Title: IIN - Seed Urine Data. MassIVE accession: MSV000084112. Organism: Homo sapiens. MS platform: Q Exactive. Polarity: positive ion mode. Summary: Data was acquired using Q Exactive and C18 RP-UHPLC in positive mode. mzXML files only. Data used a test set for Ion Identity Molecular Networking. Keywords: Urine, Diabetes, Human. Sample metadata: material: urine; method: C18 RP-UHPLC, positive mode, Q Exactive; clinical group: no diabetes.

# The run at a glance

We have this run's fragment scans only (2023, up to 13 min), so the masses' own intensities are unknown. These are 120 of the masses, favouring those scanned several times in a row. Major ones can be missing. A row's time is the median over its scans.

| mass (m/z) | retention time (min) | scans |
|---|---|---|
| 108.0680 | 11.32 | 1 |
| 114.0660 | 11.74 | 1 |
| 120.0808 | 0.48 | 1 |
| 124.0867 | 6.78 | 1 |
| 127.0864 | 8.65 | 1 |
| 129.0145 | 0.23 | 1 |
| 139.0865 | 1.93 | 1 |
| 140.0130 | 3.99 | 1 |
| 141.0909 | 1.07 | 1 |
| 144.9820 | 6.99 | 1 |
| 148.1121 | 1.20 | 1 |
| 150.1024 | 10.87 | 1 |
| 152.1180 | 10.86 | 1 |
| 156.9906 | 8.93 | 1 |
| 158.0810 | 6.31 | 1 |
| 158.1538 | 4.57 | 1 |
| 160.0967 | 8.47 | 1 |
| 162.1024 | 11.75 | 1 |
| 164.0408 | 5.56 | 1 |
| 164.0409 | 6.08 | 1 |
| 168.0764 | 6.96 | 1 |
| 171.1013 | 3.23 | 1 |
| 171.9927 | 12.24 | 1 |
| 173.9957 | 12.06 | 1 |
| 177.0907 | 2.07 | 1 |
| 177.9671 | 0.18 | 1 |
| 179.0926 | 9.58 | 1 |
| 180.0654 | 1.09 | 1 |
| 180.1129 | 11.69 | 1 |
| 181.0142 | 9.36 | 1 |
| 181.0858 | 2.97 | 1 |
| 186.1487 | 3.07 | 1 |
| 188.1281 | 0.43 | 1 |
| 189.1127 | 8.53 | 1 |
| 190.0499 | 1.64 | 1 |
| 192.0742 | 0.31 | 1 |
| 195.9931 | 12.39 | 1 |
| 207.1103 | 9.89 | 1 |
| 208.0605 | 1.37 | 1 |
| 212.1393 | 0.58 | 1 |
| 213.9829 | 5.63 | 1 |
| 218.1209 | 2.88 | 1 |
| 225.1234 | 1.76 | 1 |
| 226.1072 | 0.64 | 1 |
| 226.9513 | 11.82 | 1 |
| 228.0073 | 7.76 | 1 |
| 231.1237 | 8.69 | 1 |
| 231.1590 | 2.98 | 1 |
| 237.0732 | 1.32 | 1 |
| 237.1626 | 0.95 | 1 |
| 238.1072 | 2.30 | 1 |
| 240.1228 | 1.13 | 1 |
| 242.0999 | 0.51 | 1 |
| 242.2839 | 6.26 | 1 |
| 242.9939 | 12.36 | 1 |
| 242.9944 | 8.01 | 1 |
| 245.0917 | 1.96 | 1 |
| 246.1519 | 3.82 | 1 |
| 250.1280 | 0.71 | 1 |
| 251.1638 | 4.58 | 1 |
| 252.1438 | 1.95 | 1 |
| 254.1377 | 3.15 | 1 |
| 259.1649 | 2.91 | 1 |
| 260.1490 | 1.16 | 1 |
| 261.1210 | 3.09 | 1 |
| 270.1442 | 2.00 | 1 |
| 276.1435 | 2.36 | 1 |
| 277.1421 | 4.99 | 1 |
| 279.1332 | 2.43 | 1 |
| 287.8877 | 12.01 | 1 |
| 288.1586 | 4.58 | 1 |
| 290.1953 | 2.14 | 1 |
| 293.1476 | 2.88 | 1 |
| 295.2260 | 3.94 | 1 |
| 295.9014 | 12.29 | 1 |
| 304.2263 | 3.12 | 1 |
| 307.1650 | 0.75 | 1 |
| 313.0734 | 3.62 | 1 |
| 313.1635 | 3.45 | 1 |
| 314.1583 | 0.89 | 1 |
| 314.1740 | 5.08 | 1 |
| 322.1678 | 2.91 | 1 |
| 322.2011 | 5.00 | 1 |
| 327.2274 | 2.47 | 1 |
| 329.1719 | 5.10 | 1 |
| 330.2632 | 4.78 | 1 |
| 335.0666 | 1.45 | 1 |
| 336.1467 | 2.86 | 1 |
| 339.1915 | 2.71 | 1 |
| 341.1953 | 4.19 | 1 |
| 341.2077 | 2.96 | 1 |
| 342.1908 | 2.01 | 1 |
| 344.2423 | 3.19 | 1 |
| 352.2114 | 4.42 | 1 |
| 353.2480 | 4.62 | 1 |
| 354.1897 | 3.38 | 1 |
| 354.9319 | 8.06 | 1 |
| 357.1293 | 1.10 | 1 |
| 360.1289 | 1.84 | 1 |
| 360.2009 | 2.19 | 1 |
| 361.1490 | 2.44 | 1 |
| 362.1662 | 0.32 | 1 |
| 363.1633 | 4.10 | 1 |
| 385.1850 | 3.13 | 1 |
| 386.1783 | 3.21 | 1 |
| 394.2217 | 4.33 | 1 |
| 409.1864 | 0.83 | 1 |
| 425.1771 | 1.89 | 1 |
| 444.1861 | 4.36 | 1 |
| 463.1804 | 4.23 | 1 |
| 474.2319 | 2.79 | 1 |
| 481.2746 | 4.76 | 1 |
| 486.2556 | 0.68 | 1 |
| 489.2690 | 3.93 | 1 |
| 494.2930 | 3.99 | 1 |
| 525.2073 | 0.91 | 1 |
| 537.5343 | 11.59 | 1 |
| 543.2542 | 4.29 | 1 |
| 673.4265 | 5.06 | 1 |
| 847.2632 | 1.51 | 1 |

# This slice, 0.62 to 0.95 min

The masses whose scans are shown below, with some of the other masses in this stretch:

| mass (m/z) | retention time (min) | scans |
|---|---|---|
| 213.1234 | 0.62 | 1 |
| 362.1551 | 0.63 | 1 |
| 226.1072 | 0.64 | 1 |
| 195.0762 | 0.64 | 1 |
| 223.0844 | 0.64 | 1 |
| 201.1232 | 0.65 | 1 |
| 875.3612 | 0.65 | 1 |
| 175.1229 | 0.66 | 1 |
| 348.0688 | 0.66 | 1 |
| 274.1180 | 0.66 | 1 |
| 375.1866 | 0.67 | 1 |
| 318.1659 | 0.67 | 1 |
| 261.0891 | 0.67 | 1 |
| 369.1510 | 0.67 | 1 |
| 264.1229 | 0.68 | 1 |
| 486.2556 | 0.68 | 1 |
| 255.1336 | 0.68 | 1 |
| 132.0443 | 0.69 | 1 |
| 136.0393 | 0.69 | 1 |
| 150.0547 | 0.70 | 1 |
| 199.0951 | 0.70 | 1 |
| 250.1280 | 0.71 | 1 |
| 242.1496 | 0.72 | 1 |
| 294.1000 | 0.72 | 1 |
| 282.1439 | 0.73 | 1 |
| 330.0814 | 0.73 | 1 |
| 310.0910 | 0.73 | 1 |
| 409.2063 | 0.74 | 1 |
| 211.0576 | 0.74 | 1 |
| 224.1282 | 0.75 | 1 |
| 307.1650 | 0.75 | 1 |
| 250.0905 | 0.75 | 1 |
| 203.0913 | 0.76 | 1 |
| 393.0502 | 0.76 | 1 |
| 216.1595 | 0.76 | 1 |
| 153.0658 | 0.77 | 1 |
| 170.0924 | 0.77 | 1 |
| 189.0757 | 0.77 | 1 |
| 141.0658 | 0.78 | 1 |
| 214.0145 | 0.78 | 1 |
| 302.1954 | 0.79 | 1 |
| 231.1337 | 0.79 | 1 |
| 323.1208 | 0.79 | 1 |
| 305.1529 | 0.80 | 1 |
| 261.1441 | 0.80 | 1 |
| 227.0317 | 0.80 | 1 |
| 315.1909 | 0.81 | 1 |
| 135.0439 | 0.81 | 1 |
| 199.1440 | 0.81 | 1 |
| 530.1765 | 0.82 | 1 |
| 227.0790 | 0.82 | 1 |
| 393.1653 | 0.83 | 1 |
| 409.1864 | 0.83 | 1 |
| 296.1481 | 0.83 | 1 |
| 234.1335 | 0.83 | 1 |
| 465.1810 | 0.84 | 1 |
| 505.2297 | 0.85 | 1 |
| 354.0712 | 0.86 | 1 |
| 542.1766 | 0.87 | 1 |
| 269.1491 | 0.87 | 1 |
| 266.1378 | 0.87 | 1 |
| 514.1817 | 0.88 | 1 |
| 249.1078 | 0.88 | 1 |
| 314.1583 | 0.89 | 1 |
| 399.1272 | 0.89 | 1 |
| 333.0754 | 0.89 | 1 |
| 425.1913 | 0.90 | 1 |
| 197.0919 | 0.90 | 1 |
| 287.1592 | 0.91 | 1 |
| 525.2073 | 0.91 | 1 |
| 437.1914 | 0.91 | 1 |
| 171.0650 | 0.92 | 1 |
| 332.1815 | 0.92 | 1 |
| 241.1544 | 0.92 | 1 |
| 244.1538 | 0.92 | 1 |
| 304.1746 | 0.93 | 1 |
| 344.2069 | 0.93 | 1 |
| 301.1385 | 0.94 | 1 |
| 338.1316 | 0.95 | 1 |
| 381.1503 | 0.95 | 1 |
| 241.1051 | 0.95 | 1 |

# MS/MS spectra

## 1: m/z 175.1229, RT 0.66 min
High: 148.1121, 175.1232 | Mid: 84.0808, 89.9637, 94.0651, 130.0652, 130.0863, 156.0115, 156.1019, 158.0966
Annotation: Composition C11H15N2+; not identified further. Possibly formed in the source.
Fragment ions: 84.0808 C5H10N+ (loss of C6H5N); 94.0651 C6H8N+ (loss of C5H7N); 130.0652 C9H8N+ (loss of C2H7N); 148.1121 C10H14N+ (loss of HCN); 158.0966 C11H12N+ (loss of NH3); 175.1232 C11H15N2+ (precursor)

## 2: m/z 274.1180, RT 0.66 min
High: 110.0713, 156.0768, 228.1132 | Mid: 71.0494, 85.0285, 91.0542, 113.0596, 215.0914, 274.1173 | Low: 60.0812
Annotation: C14H15N3O3, [M+H]+: c1(CC(=O)NC(Cc2cnc[nH]2)C(=O)O)ccccc1 or an isomer (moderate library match).
Fragment ions: 91.0542 C7H7+; 110.0713 C5H8N3+; 156.0768 C6H10N3O2+; 228.1132 C13H14N3O+ (loss of CH2O2); 274.1173 C14H16N3O3+ (precursor)

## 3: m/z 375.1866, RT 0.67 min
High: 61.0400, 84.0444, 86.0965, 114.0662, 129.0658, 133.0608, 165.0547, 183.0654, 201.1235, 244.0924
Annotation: Likely formula C15H26N4O7 ([M+H]+, ion C15H27N4O7+).
Fragment ions: 84.0444 C4H6NO+; 86.0965 C5H12N+; 114.0662 C4H8N3O+; 129.0658 C5H9N2O2+; 133.0608 C4H9N2O3+; 165.0547 C9H9O3+; 183.0654 C9H11O4+; 201.1235 C9H17N2O3+; 244.0924 C9H14N3O5+

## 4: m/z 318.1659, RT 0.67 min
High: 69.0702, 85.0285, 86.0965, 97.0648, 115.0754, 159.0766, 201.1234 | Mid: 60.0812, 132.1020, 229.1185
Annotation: Likely formula C13H23N3O6 ([M+H]+, ion C13H24N3O6+).
Fragment ions: 60.0812 C3H10N+; 69.0702 C5H9+; 85.0285 C4H5O2+; 86.0965 C5H12N+; 97.0648 C6H9O+; 115.0754 C6H11O2+; 132.1020 C6H14NO2+; 159.0766 C6H11N2O3+; 201.1234 C9H17N2O3+; 229.1185 C10H17N2O4+ (loss of C3H7NO2)

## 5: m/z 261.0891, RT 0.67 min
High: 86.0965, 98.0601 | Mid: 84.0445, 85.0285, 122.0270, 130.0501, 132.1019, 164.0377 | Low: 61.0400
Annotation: Likely formula C10H16N2O4S ([M+H]+, ion C10H17N2O4S+). Likely class: Carboxylic acids and derivatives.
Fragment ions: 84.0445 C4H6NO+; 85.0285 C4H5O2+; 86.0965 C5H12N+; 98.0601 C5H8NO+; 122.0270 C3H8NO2S+; 130.0501 C5H8NO3+; 132.1019 C6H14NO2+; 164.0377 C5H10NO3S+ (loss of C5H7NO)

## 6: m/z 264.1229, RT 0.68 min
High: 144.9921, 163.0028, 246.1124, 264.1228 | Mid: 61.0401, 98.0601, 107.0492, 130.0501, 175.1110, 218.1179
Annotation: Composition C14H18NO4+; not identified further.
Fragment ions: 98.0601 C5H8NO+; 107.0492 C7H7O+; 130.0501 C5H8NO3+; 175.1110 C12H15O+ (loss of C2H3NO3); 218.1179 C13H16NO2+ (loss of CH2O2); 246.1124 C14H16NO3+ (loss of H2O); 264.1228 C14H18NO4+ (precursor)

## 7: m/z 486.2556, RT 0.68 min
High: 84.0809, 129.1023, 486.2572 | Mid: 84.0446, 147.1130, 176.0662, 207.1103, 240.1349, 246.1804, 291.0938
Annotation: Composition C21H36N5O8+; not identified further.
Fragment ions: 84.0446 C4H6NO+; 84.0809 C5H10N+; 129.1023 C6H13N2O+; 147.1130 C6H15N2O2+; 176.0662 C5H10N3O4+; 240.1349 C11H18N3O3+; 246.1804 C11H24N3O3+; 291.0938 C9H15N4O7+; 486.2572 C21H36N5O8+ (precursor)

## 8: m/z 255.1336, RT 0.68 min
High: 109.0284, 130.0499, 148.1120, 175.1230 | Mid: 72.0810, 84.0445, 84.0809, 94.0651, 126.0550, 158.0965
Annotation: Likely formula C12H18N2O4 ([M+H]+, ion C12H19N2O4+). Likely class: Carboxylic acids and derivatives.
Structure candidates for C12H18N2O4 [M+H]+, most likely first: pyrraline, NC(CCCCn1c(C=O)ccc1CO)C(=O)O: 0.21; CCC=CC=CC(=O)NC(CCC(N)=O)C(=O)O (in silico): 0.03; other: 0.76
Fragment ions: 72.0810 C4H10N+; 84.0445 C4H6NO+; 84.0809 C5H10N+; 94.0651 C6H8N+; 109.0284 C6H5O2+; 126.0550 C6H8NO2+; 130.0499 C5H8NO3+; 148.1120 C10H14N+; 158.0965 C11H12N+; 175.1230 C11H15N2+ (loss of CH4O4)

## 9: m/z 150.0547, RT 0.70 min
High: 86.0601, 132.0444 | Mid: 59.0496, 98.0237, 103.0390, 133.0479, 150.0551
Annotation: Composition C8H8NO2+; not identified further.
Fragment ions: 98.0237 C4H4NO2+ (loss of C4H4); 132.0444 C8H6NO+ (loss of H2O); 150.0551 C8H8NO2+ (precursor)

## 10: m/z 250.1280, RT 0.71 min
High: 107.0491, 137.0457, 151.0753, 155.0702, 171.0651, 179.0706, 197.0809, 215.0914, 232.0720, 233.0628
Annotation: Composition C10H20NO6+; not identified further.
Fragment ions: 107.0491 C7H7O+; 151.0753 C9H11O2+; 155.0702 C8H11O3+; 171.0651 C8H11O4+; 179.0706 C10H11O3+; 197.0809 C10H13O4+ (loss of 2 H2O + NH3); 215.0914 C10H15O5+ (loss of H2O + NH3)

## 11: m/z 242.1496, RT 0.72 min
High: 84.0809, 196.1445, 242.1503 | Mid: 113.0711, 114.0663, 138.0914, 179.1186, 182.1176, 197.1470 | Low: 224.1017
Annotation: Likely formula C11H19N3O3 ([M+H]+, ion C11H20N3O3+). Likely class: Carboxylic acids and derivatives.
Structure candidates for C11H19N3O3 [M+H]+, most likely first: N6-[(2R)-3,4-Dihydro-2H-pyrrol-2-ylcarbonyl]-lysine, NC(CCCCNC(=O)C1CCC=N1)C(=O)O: 0.33; 2-amino-6-[[(2S)-2-aminopent-4-ynoyl]amino]hexanoic acid, C#CCC(N)C(=O)NCCCCC(N)C(=O)O: 0.05; other: 0.62
Fragment ions: 84.0809 C5H10N+; 113.0711 C5H9N2O+; 114.0663 C4H8N3O+; 138.0914 C8H12NO+; 179.1186 C10H15N2O+ (loss of CH5NO2); 182.1176 C10H16NO2+ (loss of CH4N2O); 196.1445 C10H18N3O+ (loss of CH2O2); 242.1503 C11H20N3O3+ (precursor)

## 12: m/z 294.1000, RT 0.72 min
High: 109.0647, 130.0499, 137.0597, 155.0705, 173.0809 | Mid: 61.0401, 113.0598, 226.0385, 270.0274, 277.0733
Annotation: Likely formula C11H19NO6S ([M+H]+, ion C11H20NO6S+). Likely class: Carboxylic acids and derivatives. This scan alone may not settle the call.
Fragment ions: 109.0647 C7H9O+; 113.0598 C6H9O2+; 130.0499 C5H8NO3+; 137.0597 C8H9O2+; 155.0705 C8H11O3+; 173.0809 C8H13O4+; 226.0385 C6H12NO6S+ (loss of C5H8); 277.0733 C11H17O6S+ (loss of NH3)

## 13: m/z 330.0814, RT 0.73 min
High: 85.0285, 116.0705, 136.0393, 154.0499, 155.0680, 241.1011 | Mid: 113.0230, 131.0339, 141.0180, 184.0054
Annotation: Likely formula C13H15NO9 ([M+H]+, ion C13H16NO9+). Likely class: Organooxygen compounds.
Fragment ions: 85.0285 C4H5O2+; 113.0230 C5H5O3+; 116.0705 C5H10NO2+; 131.0339 C5H7O4+; 136.0393 C7H6NO2+; 141.0180 C6H5O4+; 154.0499 C7H8NO3+

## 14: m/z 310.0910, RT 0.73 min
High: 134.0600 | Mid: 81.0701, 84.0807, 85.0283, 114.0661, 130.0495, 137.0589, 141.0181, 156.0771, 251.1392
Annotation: Best ion formula, uncertain: C14H16NO7+.
Fragment ions: 81.0701 C6H9+; 84.0807 C5H10N+; 85.0283 C4H5O2+; 130.0495 C5H8NO3+; 134.0600 C8H8NO+; 137.0589 C8H9O2+; 141.0181 C6H5O4+

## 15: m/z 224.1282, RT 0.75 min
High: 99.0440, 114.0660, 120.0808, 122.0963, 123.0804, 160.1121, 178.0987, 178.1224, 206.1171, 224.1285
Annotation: Composition C12H18NO3+; not identified further.
Fragment ions: 99.0440 C5H7O2+; 120.0808 C8H10N+; 122.0963 C8H12N+; 123.0804 C8H11O+; 160.1121 C11H14N+ (loss of CH2O2 + H2O); 178.0987 C11H14O2+•; 178.1224 C11H16NO+ (loss of CH2O2); 206.1171 C12H16NO2+ (loss of H2O); 224.1285 C12H18NO3+ (precursor)

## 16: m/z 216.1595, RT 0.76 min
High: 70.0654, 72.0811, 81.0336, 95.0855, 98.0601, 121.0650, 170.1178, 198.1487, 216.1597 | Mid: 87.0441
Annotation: Likely formula C11H21NO3 ([M+H]+, ion C11H22NO3+).
Structure candidates for C11H21NO3 [M+H]+, most likely first: CCC=CCCCNC(C(=O)O)C(C)O: 0.15; GABA-C7:0, CCCCCCC(=O)NCCCC(=O)O (in silico): 0.07; 4-[(1-hydroxycyclohexyl)methylamino]butanoic acid, O=C(O)CCCNCC1(O)CCCCC1: 0.05; CCCCCC(O)C=CCNCC(=O)O (in silico): 0.03; other: 0.70
Fragment ions: 70.0654 C4H8N+; 72.0811 C4H10N+; 81.0336 C5H5O+; 87.0441 C4H7O2+; 95.0855 C7H11+; 98.0601 C5H8NO+; 121.0650 C8H9O+; 170.1178 C9H16NO2+ (loss of C2H6O); 198.1487 C11H20NO2+ (loss of H2O); 216.1597 C11H22NO3+ (precursor)

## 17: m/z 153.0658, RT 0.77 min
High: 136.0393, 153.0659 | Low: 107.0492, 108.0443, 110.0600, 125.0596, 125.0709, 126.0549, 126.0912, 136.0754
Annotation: Composition C7H9N2O2+; not identified further. Likely class: Pyridines and derivatives.
Fragment ions: 108.0443 C6H6NO+ (loss of CH3NO); 110.0600 C6H8NO+ (loss of HNCO); 125.0709 C6H9N2O+ (loss of CO); 126.0549 C6H8NO2+ (loss of HCN); 136.0393 C7H6NO2+ (loss of NH3); 153.0659 C7H9N2O2+ (precursor)

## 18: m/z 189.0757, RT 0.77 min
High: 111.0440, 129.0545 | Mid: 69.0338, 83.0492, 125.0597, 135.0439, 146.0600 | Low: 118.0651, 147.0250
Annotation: Likely formula C8H12O5 ([M+H]+, ion C8H13O5+).
Structure candidates for C8H12O5 [M+H]+, most likely first: 2-[(2S,5R)-5-(carboxymethyl)oxolan-2-yl]acetic acid, O=C(O)CC1CCC(CC(=O)O)O1: 0.41; other: 0.59
Fragment ions: 69.0338 C4H5O+; 83.0492 C5H7O+; 111.0440 C6H7O2+ (loss of C2H6O3); 125.0597 C7H9O2+ (loss of CH2O2 + H2O); 129.0545 C6H9O3+ (loss of C2H4O2); 135.0439 C8H7O2+ (loss of 3 H2O)

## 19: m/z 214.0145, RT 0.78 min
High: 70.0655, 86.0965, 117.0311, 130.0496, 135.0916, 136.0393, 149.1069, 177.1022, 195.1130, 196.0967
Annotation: No formula scored well. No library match.

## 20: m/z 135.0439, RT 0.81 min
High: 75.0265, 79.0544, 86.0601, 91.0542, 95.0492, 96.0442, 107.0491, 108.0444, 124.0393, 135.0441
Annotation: Composition C8H7O2+; not identified further.

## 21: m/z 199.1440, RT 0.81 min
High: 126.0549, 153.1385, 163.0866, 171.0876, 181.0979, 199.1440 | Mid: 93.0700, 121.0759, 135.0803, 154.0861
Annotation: Best ion formula, uncertain: C10H19N2O2+.
Fragment ions: 93.0700 C7H9+; 121.0759 C7H9N2+; 126.0549 C6H8NO2+ (loss of C4H11N); 135.0803 C9H11O+; 153.1385 C9H17N2+ (loss of CH2O2); 154.0861 C8H12NO2+ (loss of C2H7N); 199.1440 C10H19N2O2+ (precursor)

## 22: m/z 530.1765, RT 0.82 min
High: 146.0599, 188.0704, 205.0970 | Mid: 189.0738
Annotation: Formula candidates: C25H28N3O10+ 0.14. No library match.

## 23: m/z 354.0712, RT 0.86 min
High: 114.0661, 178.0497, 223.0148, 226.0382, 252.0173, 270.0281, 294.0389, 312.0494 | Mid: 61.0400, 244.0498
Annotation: Likely metal adduct ion.

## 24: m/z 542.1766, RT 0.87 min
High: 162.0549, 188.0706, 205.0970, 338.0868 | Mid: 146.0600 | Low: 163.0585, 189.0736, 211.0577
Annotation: Formula candidates: C26H28N3O10+ 0.10. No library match.

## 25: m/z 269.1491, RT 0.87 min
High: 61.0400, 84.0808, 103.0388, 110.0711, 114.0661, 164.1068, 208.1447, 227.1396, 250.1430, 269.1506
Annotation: Likely formula C13H20N2O4 ([M+H]+, ion C13H21N2O4+). Likely class: Carboxylic acids and derivatives. This scan alone may not settle the call.
Fragment ions: 84.0808 C5H10N+; 103.0388 C4H7O3+; 164.1068 C10H14NO+; 227.1396 C11H19N2O3+ (loss of C2H2O); 269.1506 C13H21N2O4+ (precursor)

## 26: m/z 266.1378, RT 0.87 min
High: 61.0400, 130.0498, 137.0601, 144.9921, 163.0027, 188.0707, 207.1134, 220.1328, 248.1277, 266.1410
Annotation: Precursor loses H2O to 248.1277, CH2O2 to 220.1328. Formula candidates: C14H20NO4+ 0.85. The first would be C14H19NO4 as [M+H]+. Assuming C14H20NO4+: fragment formulas: 248.1277 C14H18NO3+, 220.1328 C13H18NO2+, 188.0707 C11H10NO2+, 137.0601 C8H9O2+, 130.0498 C5H8NO3+. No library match.

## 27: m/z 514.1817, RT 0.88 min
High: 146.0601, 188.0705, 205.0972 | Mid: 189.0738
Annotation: Formula candidates: C25H28N3O9+ 0.09. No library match.

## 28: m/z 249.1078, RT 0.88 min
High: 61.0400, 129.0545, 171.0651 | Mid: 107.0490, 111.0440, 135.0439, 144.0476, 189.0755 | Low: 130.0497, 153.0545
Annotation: Likely formula C9H16N2O6 ([M+H]+, ion C9H17N2O6+).
Fragment ions: 107.0490 C7H7O+; 111.0440 C6H7O2+; 129.0545 C6H9O3+; 130.0497 C5H8NO3+; 135.0439 C8H7O2+; 153.0545 C8H9O3+; 171.0651 C8H11O4+ (loss of CH6N2O2); 189.0755 C8H13O5+ (loss of CH4N2O)

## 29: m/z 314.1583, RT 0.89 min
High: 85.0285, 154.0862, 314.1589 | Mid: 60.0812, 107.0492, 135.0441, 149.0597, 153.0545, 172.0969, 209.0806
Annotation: Likely the lipid CAR 8:3;O2 (C15H23NO6, [M+H]+).
Fragment ions: 60.0812 C3H10N+; 85.0285 C4H5O2+; 107.0492 C7H7O+; 135.0441 C8H7O2+; 149.0597 C9H9O2+; 153.0545 C8H9O3+; 154.0862 C8H12NO2+; 172.0969 C8H14NO3+; 209.0806 C11H13O4+; 314.1589 C15H24NO6+ (precursor)

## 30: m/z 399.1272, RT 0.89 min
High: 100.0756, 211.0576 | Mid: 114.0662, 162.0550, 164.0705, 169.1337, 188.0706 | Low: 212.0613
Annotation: Formula candidates: C20H20FN4O2S+ 0.89; C17H20N4NaO6+ 0.11. The first would be C20H19FN4O2S as [M+H]+. Assuming C20H20FN4O2S+: assigned ions: 188.0706 C11H10NO2+, 164.0705 C9H10NO2+, 162.0550 C9H8NO2+, 114.0662 C4H8N3O+, 100.0756 C5H10NO+. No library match.

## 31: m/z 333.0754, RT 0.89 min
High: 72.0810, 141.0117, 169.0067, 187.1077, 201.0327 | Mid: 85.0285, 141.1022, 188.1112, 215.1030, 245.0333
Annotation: Tentatively COC(=O)Cc1cn(C2OC(CO)C(O)C2O)c(=S)[nH]c1=O (C12H16N2O7S, [M+H]+). Likely class: Pyrimidine nucleosides.
Structure candidates, most likely first: COC(=O)Cc1cn(C2OC(CO)C(O)C2O)c(=S)[nH]c1=O as [M+H]+: 0.69; COC(=O)CSc1[nH]c(=O)cc[n+]1C1OC(CO)C(O)C1O as [M+H]+: 0.04; other: 0.27
Fragment ions: 72.0810 C4H10N+; 85.0285 C4H5O2+; 141.0117 C5H5N2OS+; 141.1022 C7H13N2O+; 169.0067 C6H5N2O2S+; 187.1077 C8H15N2O3+; 201.0327 C7H9N2O3S+; 215.1030 C9H15N2O4+

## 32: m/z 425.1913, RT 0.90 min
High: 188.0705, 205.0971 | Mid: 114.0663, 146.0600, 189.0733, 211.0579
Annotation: Formula candidates: C19H26N6NaO4+ 0.55. The first would be C19H26N6O4 as [M+Na]+. Assuming C19H26N6NaO4+: fragment formulas: 211.0579 C6H7N6O3+, 205.0971 C11H13N2O2+, 188.0705 C11H10NO2+, 146.0600 C9H8NO+, 114.0663 C4H8N3O+. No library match.

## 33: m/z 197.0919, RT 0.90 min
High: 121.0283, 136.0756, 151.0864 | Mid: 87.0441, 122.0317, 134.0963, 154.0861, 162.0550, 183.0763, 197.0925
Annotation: Composition C9H13N2O3+; not identified further.
Fragment ions: 87.0441 C4H7O2+; 121.0283 C7H5O2+ (loss of C2H8N2O); 136.0756 C8H10NO+ (loss of CH3NO2); 151.0864 C8H11N2O+ (loss of CH2O2); 154.0861 C8H12NO2+ (loss of HNCO); 162.0550 C9H8NO2+ (loss of H2O + NH3); 183.0763 C8H11N2O3+ (loss of CH2); 197.0925 C9H13N2O3+ (precursor)

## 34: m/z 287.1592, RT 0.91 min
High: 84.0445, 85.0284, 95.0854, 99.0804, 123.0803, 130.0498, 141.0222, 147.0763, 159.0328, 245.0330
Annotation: Likely formula C13H22N2O5 ([M+H]+, ion C13H23N2O5+). Likely class: Carboxylic acids and derivatives. This scan alone may not settle the call.
Fragment ions: 84.0445 C4H6NO+; 85.0284 C4H5O2+; 95.0854 C7H11+; 99.0804 C6H11O+; 123.0803 C8H11O+; 130.0498 C5H8NO3+; 147.0763 C5H11N2O3+

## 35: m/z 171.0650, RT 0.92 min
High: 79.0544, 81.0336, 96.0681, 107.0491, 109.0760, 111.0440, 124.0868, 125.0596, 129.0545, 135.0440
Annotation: Composition C8H11O4+; not identified further.
Fragment ions: 79.0544 C6H7+ (loss of C2H4O4); 81.0336 C5H5O+ (loss of C3H6O3); 107.0491 C7H7O+ (loss of CH2O2 + H2O); 111.0440 C6H7O2+ (loss of C2H4O2); 125.0596 C7H9O2+ (loss of CH2O2); 129.0545 C6H9O3+ (loss of C2H2O); 135.0440 C8H7O2+ (loss of 2 H2O)

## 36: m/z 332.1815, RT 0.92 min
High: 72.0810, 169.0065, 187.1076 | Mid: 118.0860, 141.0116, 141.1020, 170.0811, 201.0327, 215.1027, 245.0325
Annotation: Tentatively Asp-Val-Val, CC(C)C(NC(=O)C(NC(=O)C(N)CC(=O)O)C(C)C)C(=O)O or a related isomer (C14H25N3O6, [M+H]+).
Structure candidates for C14H25N3O6 [M+H]+, most likely first: Asp-Val-Val, CC(C)C(NC(=O)C(NC(=O)C(N)CC(=O)O)C(C)C)C(=O)O: 0.15; Val-Asp-Val, CC(C)C(N)C(=O)NC(CC(=O)O)C(=O)NC(C(=O)O)C(C)C: 0.03; other: 0.82
Fragment ions: 72.0810 C4H10N+; 118.0860 C5H12NO2+; 141.1020 C7H13N2O+; 170.0811 C8H12NO3+; 187.1076 C8H15N2O3+; 215.1027 C9H15N2O4+

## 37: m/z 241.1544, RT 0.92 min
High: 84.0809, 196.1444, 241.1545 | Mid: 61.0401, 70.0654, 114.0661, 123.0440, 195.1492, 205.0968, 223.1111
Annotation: Best ion formula, uncertain: C12H21N2O3+.
Fragment ions: 70.0654 C4H8N+; 84.0809 C5H10N+; 123.0440 C7H7O2+; 195.1492 C11H19N2O+ (loss of CH2O2); 241.1545 C12H21N2O3+ (precursor)

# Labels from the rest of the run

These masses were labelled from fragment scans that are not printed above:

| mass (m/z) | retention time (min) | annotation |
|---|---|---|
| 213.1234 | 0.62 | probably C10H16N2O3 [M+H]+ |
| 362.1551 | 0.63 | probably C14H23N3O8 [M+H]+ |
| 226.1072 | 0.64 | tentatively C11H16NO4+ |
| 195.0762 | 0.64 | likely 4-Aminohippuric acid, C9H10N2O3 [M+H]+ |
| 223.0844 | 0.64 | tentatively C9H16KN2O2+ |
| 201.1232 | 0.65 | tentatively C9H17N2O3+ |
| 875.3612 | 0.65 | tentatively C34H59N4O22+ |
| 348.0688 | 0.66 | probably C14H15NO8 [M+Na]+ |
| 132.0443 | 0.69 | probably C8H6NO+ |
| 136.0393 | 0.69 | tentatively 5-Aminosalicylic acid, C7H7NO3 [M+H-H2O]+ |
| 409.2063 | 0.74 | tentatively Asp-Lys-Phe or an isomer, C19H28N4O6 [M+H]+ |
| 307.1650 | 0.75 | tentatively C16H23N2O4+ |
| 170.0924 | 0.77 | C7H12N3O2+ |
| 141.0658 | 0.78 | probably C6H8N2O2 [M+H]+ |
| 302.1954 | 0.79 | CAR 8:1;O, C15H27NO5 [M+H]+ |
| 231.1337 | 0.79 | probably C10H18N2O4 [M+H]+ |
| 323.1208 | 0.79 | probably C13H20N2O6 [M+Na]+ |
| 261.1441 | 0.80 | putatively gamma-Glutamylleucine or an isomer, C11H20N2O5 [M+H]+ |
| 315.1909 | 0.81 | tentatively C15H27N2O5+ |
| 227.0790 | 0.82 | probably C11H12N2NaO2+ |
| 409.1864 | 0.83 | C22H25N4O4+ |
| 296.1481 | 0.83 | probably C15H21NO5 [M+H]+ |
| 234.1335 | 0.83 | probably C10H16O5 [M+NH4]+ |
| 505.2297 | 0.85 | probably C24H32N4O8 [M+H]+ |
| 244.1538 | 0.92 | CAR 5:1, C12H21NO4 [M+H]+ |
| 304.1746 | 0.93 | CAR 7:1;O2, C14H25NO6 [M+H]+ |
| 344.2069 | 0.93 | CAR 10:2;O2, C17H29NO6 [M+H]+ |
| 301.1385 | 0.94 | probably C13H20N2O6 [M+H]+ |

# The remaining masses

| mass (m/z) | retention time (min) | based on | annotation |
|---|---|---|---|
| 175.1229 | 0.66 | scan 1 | C11H15N2+ |
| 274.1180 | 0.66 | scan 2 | tentatively O=C(Cc1ccccc1)NC(Cc1cnc[nH]1)C(=O)O or an isomer, C14H15N3O3 [M+H]+ |
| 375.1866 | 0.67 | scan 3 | probably C15H26N4O7 [M+H]+ |
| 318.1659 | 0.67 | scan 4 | probably C13H23N3O6 [M+H]+ |
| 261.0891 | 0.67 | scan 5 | probably C10H16N2O4S [M+H]+ |
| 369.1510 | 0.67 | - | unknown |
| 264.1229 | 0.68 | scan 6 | C14H18NO4+ |
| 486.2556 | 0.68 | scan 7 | C21H36N5O8+ |
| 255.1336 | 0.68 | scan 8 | probably C12H18N2O4 [M+H]+ |
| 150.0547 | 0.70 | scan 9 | C8H8NO2+ |
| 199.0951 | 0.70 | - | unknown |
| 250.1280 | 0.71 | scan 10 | C10H20NO6+ |
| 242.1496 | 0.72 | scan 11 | probably C11H19N3O3 [M+H]+ |
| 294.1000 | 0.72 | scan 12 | probably C11H19NO6S [M+H]+ |
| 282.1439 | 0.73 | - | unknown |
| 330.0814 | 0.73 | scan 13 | probably C13H15NO9 [M+H]+ |
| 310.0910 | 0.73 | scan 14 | tentatively C14H16NO7+ |
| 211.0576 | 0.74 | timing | probably [M+Na]+ of the molecule that gives 189.0757 (C8H12O5) |
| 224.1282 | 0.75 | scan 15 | C12H18NO3+ |
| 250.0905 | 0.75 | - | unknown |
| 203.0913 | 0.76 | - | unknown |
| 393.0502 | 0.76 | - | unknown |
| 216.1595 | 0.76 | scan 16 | probably C11H21NO3 [M+H]+ |
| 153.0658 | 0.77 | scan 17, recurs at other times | C7H9N2O2+ (perhaps background, or a peak's tail) |
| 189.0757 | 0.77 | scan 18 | probably C8H12O5 [M+H]+ |
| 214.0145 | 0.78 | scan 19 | unknown |
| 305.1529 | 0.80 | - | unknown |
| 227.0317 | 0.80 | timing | probably [M+K]+ of the molecule that gives 189.0757 (C8H12O5) |
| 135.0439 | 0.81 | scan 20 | probably C8H7O2+ |
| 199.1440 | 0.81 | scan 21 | tentatively C10H19N2O2+ |
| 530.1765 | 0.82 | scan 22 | unknown |
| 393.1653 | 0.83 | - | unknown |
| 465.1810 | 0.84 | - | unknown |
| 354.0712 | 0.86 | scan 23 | probably a metal adduct ion |
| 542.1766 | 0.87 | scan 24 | unknown |
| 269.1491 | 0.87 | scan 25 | probably C13H20N2O4 [M+H]+ |
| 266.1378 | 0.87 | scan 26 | unknown |
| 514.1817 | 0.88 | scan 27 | unknown |
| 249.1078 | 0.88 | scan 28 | probably C9H16N2O6 [M+H]+ |
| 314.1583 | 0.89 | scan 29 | likely CAR 8:3;O2, C15H23NO6 [M+H]+ |
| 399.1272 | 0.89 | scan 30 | unknown |
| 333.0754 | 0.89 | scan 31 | tentatively COC(=O)Cc1cn(C2OC(CO)C(O)C2O)c(=S)[nH]c1=O, C12H16N2O7S [M+H]+ |
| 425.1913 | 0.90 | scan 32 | unknown |
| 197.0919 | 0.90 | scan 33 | C9H13N2O3+ |
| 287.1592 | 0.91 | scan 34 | probably C13H22N2O5 [M+H]+ |
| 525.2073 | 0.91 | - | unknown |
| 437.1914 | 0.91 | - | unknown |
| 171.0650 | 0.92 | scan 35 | C8H11O4+ |
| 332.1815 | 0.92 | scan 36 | tentatively Asp-Val-Val or an isomer, C14H25N3O6 [M+H]+ |
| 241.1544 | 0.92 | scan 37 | tentatively C12H21N2O3+ |
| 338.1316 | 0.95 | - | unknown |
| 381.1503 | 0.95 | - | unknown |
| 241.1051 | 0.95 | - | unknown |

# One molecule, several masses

- At 0.77 min, 3 masses probably come from one molecule, C8H12O5: 189.0757 [M+H]+, 211.0576 [M+Na]+ and 227.0317 [M+K]+.